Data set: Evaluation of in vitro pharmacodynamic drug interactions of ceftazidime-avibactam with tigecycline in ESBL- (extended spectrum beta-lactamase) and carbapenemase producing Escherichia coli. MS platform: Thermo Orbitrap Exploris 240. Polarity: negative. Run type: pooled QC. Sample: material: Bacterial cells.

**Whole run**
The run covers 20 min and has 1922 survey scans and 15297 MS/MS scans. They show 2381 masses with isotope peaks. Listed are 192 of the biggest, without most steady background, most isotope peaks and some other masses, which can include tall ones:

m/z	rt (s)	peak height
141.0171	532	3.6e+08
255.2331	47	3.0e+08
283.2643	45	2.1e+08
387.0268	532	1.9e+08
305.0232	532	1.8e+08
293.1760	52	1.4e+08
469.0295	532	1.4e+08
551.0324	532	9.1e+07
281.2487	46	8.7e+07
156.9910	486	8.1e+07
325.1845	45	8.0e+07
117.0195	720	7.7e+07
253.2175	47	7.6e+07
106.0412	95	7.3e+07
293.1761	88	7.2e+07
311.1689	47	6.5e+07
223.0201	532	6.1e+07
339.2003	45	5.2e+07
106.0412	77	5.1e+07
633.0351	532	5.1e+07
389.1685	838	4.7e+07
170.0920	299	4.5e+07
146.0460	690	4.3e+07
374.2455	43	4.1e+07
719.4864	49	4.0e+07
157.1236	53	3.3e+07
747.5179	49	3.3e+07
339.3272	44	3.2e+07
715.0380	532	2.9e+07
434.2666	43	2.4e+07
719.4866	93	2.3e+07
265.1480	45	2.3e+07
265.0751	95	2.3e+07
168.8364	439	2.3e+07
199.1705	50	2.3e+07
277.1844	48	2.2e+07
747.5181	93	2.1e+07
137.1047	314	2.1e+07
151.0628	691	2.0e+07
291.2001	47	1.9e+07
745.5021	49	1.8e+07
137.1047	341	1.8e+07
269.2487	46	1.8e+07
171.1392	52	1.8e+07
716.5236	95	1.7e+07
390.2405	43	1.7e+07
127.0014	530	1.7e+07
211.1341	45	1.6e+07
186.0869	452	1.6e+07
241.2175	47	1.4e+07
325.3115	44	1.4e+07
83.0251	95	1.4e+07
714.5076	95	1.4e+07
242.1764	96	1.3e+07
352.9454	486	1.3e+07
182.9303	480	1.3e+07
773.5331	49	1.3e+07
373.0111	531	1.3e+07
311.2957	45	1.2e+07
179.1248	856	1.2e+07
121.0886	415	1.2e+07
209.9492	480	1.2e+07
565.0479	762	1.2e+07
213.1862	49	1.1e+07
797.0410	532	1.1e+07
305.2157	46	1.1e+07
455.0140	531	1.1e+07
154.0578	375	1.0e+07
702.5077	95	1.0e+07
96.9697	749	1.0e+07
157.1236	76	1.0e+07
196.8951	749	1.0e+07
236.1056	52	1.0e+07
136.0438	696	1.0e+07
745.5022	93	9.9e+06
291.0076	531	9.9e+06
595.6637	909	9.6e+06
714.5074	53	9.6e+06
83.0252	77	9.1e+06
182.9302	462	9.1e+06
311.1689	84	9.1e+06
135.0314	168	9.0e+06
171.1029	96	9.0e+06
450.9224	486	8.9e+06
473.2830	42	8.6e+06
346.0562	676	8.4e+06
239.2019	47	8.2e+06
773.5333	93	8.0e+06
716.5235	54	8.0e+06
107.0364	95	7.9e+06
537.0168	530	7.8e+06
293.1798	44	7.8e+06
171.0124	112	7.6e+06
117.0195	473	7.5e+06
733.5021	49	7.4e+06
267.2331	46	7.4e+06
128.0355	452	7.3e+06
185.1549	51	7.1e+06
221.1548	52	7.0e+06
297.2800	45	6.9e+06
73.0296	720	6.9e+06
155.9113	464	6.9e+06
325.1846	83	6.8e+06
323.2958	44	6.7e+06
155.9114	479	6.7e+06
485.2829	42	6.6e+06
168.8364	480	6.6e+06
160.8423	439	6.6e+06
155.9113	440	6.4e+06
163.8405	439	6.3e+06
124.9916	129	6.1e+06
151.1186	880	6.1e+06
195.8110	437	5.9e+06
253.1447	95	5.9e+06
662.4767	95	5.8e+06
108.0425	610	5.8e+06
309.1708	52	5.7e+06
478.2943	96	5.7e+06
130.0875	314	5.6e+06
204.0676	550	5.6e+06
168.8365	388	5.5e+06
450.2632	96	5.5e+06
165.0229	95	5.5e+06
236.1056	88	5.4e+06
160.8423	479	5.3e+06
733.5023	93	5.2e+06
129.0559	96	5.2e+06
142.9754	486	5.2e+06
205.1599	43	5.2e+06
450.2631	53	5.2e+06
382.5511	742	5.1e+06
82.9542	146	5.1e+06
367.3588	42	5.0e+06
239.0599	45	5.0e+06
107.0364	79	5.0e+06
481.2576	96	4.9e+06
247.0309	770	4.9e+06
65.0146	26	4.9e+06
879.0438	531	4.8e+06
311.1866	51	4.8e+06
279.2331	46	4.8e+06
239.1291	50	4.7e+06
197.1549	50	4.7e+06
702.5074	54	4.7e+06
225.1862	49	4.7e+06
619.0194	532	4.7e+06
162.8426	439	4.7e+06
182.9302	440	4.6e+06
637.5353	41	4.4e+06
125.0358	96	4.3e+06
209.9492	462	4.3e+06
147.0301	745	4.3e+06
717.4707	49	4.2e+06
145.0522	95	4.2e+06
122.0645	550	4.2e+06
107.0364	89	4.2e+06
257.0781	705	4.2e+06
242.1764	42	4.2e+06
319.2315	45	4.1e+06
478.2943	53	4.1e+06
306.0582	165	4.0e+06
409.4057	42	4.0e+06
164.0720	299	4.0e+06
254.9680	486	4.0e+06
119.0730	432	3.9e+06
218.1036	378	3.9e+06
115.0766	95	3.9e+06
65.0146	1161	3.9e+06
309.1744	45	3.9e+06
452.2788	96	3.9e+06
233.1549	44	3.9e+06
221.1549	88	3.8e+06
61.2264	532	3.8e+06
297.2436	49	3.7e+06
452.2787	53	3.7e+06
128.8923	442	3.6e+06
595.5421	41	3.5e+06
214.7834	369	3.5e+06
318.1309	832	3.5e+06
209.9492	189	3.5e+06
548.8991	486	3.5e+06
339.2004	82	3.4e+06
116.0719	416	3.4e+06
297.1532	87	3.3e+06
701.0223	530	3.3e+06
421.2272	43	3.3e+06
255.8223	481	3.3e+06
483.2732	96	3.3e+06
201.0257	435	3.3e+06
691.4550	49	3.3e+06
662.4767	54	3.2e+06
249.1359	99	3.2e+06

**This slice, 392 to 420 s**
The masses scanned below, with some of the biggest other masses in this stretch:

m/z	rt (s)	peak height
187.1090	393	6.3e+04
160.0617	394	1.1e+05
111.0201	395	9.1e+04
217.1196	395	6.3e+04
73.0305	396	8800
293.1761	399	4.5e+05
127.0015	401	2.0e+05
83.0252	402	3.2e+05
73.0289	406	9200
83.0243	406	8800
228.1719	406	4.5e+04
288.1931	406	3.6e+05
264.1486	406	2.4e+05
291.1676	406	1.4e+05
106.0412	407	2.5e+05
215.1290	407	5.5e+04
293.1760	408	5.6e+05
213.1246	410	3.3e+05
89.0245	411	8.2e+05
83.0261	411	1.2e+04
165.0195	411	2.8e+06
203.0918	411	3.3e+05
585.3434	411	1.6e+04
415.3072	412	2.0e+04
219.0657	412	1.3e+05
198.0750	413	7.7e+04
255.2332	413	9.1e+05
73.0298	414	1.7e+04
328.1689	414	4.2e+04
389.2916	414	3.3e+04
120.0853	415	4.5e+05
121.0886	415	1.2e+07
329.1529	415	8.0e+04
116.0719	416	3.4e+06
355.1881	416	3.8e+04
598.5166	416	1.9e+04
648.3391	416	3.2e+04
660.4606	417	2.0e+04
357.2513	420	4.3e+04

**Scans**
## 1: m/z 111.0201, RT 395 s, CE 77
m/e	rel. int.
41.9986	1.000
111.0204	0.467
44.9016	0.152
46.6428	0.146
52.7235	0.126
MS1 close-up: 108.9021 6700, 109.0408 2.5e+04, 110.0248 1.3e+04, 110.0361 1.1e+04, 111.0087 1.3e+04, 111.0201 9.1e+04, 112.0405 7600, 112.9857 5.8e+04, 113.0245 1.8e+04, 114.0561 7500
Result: Ion formula C4H3N2O2-; adduct and structure open. This scan alone may not settle the call. Confidence 0.97.
Fragment ions:
41.9986 CNO- (C3H3NO lost)
111.0204 precursor

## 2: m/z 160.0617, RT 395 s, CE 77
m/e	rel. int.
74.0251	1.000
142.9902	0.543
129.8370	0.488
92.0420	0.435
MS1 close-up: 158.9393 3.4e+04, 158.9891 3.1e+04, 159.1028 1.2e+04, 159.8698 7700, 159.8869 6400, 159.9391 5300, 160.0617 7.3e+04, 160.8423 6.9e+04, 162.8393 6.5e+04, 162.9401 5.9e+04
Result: Ion formula C6H10NO4-; adduct and structure open. Some main peaks are unassigned, so the spectrum may be mixed.

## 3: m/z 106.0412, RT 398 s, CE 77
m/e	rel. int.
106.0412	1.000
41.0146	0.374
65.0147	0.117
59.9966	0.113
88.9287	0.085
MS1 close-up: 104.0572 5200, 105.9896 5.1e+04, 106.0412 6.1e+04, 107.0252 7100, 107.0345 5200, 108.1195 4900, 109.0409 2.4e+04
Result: Ion C5H4N3-, likely [M-H]- of C5H5N3; structure open. Confidence 0.94.
Fragment ions:
65.0147 C3HN2- (C2H3N lost)
106.0412 precursor

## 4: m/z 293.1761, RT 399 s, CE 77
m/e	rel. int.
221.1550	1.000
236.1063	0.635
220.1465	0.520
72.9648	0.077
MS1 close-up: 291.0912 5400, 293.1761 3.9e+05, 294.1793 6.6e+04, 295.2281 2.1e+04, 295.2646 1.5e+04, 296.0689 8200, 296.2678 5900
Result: Ion C17H25O4-, likely [M-H]- of C17H26O4; structure open. Confidence 0.97.
Candidates for C17H26O4 [M-H]-, with the chance of each:
CC(C)(C)C1=CC(O)(CCC(=O)O)C=C(C(C)(C)C)C1=O (0.36)
CCOC(=O)C1=CC(O)(C(C)(C)C)C(=O)C(C(C)(C)C)=C1 (0.04)
(3,5-ditert-butyl-4-hydroxyphenyl) 3-hydroxypropanoate, CC(C)(C)c1cc(OC(=O)CCO)cc(C(C)(C)C)c1O (0.04)
none of these (0.56)
Fragment ions:
220.1465 C14H20O2-•
221.1550 C14H21O2- (C3H4O2 lost)
236.1063 C13H16O4-•

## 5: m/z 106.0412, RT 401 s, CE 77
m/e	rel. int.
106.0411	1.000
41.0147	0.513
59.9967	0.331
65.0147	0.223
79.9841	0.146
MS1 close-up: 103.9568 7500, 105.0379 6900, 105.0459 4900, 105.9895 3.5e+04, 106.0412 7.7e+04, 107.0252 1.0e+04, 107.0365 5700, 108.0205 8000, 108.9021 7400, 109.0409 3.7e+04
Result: Ion C5H4N3-, likely [M-H]- of C5H5N3; structure open. Confidence 0.94.
Fragment ions:
65.0147 C3HN2- (C2H3N lost)
106.0411 precursor

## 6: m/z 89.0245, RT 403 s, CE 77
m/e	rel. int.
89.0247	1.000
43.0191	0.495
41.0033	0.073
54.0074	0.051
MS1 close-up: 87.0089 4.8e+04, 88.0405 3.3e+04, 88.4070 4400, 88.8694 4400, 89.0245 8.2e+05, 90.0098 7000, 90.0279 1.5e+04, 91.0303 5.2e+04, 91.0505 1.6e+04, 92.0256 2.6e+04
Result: Ion formula C3H5O3-; adduct and structure open. Confidence 1.00.
Fragment ions:
41.0033 C2HO- (CH4O2 lost)
43.0191 C2H3O- (CH2O2 lost)
89.0247 precursor

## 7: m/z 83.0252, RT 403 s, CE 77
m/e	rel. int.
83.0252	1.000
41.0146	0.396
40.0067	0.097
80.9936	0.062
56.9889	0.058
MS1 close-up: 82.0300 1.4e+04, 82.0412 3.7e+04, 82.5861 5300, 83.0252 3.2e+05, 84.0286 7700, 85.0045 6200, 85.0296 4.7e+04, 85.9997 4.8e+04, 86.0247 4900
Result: Ion formula C3H3N2O-; adduct and structure open. Confidence 1.00.
Candidates for C3H4N2O [M-H]-, with the chance of each:
1,3-Dihydroimidazol-2-one, O=c1[nH]cc[nH]1 (0.28)
4H-1,3-oxazol-5-imine, N=C1CN=CO1 (0.06)
Cyanoacetamide, N#CCC(N)=O (0.04)
none of these (0.62)

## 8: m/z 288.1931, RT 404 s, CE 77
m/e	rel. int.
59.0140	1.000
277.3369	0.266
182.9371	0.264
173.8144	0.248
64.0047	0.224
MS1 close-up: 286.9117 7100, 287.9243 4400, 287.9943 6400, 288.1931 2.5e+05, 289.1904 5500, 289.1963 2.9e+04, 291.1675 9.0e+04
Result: Tentative composition C13H26N3O4-. Confidence 0.77.
Fragment ions:
59.0140 C2H3O2-

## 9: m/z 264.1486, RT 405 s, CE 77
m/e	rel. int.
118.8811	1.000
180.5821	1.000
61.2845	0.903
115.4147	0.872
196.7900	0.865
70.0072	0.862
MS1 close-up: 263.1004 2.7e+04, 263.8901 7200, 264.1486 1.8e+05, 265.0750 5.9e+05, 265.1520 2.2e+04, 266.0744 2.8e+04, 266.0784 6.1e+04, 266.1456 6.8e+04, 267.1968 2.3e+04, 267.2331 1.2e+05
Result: Appears at about the same time as scan 8, and together they fit one molecule, C11H23N3O2, as [M+CH3COO]- there and [M+Cl]- here. The ion is then C11H23ClN3O2-.

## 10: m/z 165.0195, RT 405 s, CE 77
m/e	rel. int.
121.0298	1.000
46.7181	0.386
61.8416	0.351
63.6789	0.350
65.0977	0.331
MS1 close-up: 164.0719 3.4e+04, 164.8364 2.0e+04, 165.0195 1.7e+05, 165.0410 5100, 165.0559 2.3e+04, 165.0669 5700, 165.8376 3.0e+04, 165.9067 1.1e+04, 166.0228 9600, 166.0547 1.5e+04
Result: Ion formula C8H5O4-; adduct and structure open. This scan alone may not settle the call. Some main peaks are unassigned, so the spectrum may be mixed.

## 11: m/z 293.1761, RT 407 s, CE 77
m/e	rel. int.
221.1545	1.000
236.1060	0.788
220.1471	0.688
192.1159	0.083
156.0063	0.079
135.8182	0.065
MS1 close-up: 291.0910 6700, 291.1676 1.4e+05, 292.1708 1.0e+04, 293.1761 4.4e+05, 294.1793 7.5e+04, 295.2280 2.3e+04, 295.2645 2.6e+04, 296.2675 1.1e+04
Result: Precursor ion composition C17H25O4-; no structure assigned.
Fragment ions:
220.1471 C14H20O2-•
221.1545 C14H21O2- (C3H4O2 lost)
236.1060 C13H16O4-•

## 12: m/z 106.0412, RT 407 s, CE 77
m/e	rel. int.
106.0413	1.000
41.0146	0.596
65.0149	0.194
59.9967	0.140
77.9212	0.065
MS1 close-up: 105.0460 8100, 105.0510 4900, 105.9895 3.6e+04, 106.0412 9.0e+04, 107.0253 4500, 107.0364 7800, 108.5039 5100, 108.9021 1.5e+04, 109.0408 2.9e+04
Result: Ion C5H4N3-, likely [M-H]- of C5H5N3; structure open. Confidence 0.94.
Fragment ions:
65.0149 C3HN2- (C2H3N lost)
106.0413 precursor

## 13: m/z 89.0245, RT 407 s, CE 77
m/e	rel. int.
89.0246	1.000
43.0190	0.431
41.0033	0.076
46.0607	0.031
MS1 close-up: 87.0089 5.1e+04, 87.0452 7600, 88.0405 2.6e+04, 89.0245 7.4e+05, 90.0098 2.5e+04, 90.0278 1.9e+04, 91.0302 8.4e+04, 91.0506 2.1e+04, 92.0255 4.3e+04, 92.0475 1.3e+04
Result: Ion formula C3H5O3-; adduct and structure open. Confidence 1.00.
Fragment ions:
41.0033 C2HO- (CH4O2 lost)
43.0190 C2H3O- (CH2O2 lost)
89.0246 precursor

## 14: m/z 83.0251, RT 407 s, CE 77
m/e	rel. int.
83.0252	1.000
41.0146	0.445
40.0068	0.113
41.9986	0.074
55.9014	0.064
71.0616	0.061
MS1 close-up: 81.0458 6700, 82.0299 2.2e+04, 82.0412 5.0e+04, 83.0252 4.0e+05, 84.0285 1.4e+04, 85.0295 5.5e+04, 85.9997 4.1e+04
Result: Ion C3H3N2O-, likely [M-H]- of C3H4N2O; structure open. Confidence 0.97.
Candidates for C3H4N2O [M-H]-, with the chance of each:
N-cyanoacetamide, CC(=O)NC#N (0.20)
none of these (0.80)
Fragment ions:
41.9986 CNO- (C2H3N lost)
83.0252 precursor

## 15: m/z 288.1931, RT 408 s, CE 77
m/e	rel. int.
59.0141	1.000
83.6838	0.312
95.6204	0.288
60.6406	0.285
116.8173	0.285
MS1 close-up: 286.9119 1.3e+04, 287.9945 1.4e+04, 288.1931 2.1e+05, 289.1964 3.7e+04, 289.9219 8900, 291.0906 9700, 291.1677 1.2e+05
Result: Tentative composition C13H26N3O4-. This scan alone may not settle the call. Some main peaks are unassigned, so the spectrum may be mixed.

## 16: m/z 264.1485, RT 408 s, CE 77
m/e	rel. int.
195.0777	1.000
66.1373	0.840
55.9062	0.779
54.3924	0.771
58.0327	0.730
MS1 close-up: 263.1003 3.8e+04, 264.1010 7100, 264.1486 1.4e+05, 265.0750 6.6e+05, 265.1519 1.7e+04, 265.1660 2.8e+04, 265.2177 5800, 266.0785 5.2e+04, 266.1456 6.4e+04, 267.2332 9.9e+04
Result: Appears at about the same time as scan 8, and the two masses fit one molecule, C11H23N3O2, as [M+CH3COO]- there and [M+Cl]- here. So this ion is probably C11H23ClN3O2-.

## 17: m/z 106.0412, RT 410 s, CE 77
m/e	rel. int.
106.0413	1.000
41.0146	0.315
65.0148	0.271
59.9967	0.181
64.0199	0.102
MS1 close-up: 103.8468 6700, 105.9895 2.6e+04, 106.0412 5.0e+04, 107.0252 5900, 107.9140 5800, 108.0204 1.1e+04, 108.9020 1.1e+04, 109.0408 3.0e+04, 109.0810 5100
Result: Ion formula C5H4N3-; adduct and structure open. Confidence 1.00.
Fragment ions:
64.0199 C4H2N- (CH2N2 lost)
65.0148 C3HN2- (C2H3N lost)
106.0413 precursor

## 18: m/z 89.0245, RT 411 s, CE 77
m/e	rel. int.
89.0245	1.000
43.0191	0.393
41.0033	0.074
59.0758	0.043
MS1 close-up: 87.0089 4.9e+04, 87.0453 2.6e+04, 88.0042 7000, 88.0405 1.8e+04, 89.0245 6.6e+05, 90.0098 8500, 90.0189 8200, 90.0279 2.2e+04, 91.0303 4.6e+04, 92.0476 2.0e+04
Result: Ion formula C3H5O3-; adduct and structure open. Confidence 1.00.
Fragment ions:
41.0033 C2HO- (CH4O2 lost)
43.0191 C2H3O- (CH2O2 lost)
89.0245 precursor

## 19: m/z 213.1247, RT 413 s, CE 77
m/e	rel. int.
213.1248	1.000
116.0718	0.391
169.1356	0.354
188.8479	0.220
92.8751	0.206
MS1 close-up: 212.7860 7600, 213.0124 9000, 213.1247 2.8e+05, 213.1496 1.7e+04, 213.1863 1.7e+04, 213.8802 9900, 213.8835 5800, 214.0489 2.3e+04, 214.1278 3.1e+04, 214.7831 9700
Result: Ion C10H17N2O3-, likely [M-H]- of C10H18N2O3; structure open. Confidence 0.90. Likely class: Carboxylic acids and derivatives.
Candidates for C10H18N2O3 [M-H]-, with the chance of each:
H-Pro-Val-OH, CC(C)C(NC(=O)C1CCCN1)C(=O)O (0.42)
Dethiobiotin, CC1NC(=O)NC1CCCCCC(=O)O (0.08)
none of these (0.50)
Fragment ions:
116.0718 C5H10NO2- (C5H7NO lost)
169.1356 C9H17N2O- (CO2 lost)
213.1248 precursor

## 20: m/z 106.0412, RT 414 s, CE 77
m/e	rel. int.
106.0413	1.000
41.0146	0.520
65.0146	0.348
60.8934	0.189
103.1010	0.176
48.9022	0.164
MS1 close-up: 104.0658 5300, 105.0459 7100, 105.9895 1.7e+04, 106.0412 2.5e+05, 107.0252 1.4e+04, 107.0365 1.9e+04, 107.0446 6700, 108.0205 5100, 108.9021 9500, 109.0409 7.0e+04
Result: Ion C5H4N3-, likely [M-H]- of C5H5N3; structure open. Confidence 0.94.
Fragment ions:
65.0146 C3HN2- (C2H3N lost)
106.0413 precursor

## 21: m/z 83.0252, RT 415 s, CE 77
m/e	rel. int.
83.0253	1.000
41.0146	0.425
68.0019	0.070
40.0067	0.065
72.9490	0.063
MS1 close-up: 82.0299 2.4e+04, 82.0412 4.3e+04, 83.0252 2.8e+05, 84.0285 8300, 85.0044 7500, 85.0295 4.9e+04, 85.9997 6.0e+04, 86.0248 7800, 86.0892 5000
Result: Ion C3H3N2O-, likely [M-H]- of C3H4N2O; structure open. Confidence 0.98.
Candidates for C3H4N2O [M-H]-, with the chance of each:
N-cyanoacetamide, CC(=O)NC#N (0.43)
none of these (0.57)
Fragment ions:
68.0019 C2N2O-•
83.0253 precursor

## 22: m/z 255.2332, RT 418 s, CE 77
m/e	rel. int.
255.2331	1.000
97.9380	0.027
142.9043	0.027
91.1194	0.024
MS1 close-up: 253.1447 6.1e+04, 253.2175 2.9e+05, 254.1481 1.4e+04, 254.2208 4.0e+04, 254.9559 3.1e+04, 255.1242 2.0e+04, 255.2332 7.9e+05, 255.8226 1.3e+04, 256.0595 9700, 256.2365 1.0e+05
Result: Ion formula C16H31O2-; adduct and structure open.

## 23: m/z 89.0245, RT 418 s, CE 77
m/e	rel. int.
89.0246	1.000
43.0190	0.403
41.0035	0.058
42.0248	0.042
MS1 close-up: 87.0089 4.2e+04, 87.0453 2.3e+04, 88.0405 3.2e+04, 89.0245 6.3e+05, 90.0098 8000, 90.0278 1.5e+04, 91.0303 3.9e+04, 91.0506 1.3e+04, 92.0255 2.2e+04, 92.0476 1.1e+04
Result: Ion formula C3H5O3-; adduct and structure open. Confidence 1.00.
Fragment ions:
41.0035 C2HO- (CH4O2 lost)
43.0190 C2H3O- (CH2O2 lost)
89.0246 precursor

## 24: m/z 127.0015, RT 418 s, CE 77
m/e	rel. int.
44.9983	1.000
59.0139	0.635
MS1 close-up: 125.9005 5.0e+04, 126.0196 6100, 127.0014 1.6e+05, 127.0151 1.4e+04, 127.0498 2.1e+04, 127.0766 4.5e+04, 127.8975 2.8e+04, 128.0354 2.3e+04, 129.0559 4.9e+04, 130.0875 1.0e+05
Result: Probably not a sample metabolite as such: salt cluster ion, C3H4O4Na-. Confidence 0.97.

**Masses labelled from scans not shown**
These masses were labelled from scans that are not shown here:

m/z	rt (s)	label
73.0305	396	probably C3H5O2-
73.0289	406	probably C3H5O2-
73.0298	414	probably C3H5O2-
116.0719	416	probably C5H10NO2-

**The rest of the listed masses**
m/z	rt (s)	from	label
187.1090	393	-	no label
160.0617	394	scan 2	probably C6H10NO4- (the spectrum may be mixed)
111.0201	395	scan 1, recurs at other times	probably C4H3N2O2- (perhaps background, or a peak's tail)
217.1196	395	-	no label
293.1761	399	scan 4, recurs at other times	probably C17H26O4 [M-H]- (perhaps background, or a peak's tail)
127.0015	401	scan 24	probably a salt cluster ion
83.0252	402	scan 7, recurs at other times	C3H3N2O- (perhaps background, or a peak's tail)
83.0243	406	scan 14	probably C3H4N2O [M-H]-
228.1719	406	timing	probably [M-H]- of the molecule that gives 288.1931 (tentatively C11H23N3O2)
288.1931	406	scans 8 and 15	tentatively C13H26N3O4-, which with 228.1719, 264.1486 and 291.1676 fits [M+CH3COO]- of C11H23N3O2
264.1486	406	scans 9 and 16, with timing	probably [M+Cl]- of the molecule that gives 288.1931 (tentatively C11H23N3O2)
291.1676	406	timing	probably [M+NO3]- of the molecule that gives 288.1931 (tentatively C11H23N3O2)
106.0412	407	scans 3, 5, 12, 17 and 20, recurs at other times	probably C5H5N3 [M-H]- (perhaps background, or a peak's tail)
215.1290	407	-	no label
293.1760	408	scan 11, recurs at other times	C17H25O4- (perhaps background, or a peak's tail)
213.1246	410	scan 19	probably C10H18N2O3 [M-H]-
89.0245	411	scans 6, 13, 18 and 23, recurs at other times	C3H5O3- (perhaps background, or a peak's tail)
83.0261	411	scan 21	probably C3H4N2O [M-H]-
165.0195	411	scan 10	probably C8H5O4- (the spectrum may be mixed)
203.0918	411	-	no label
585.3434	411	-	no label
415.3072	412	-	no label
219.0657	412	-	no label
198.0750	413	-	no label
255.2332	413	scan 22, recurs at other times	probably C16H31O2- (perhaps background, or a peak's tail)
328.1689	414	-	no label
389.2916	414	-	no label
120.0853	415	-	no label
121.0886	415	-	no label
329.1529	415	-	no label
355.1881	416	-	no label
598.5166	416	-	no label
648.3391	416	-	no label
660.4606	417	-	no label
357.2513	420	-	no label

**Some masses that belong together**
- At 406 s, 4 masses probably come from one molecule, C11H23N3O2: 288.1931 [M+CH3COO]-, 228.1719 [M-H]-, 264.1486 [M+Cl]- and 291.1676 [M+NO3]-.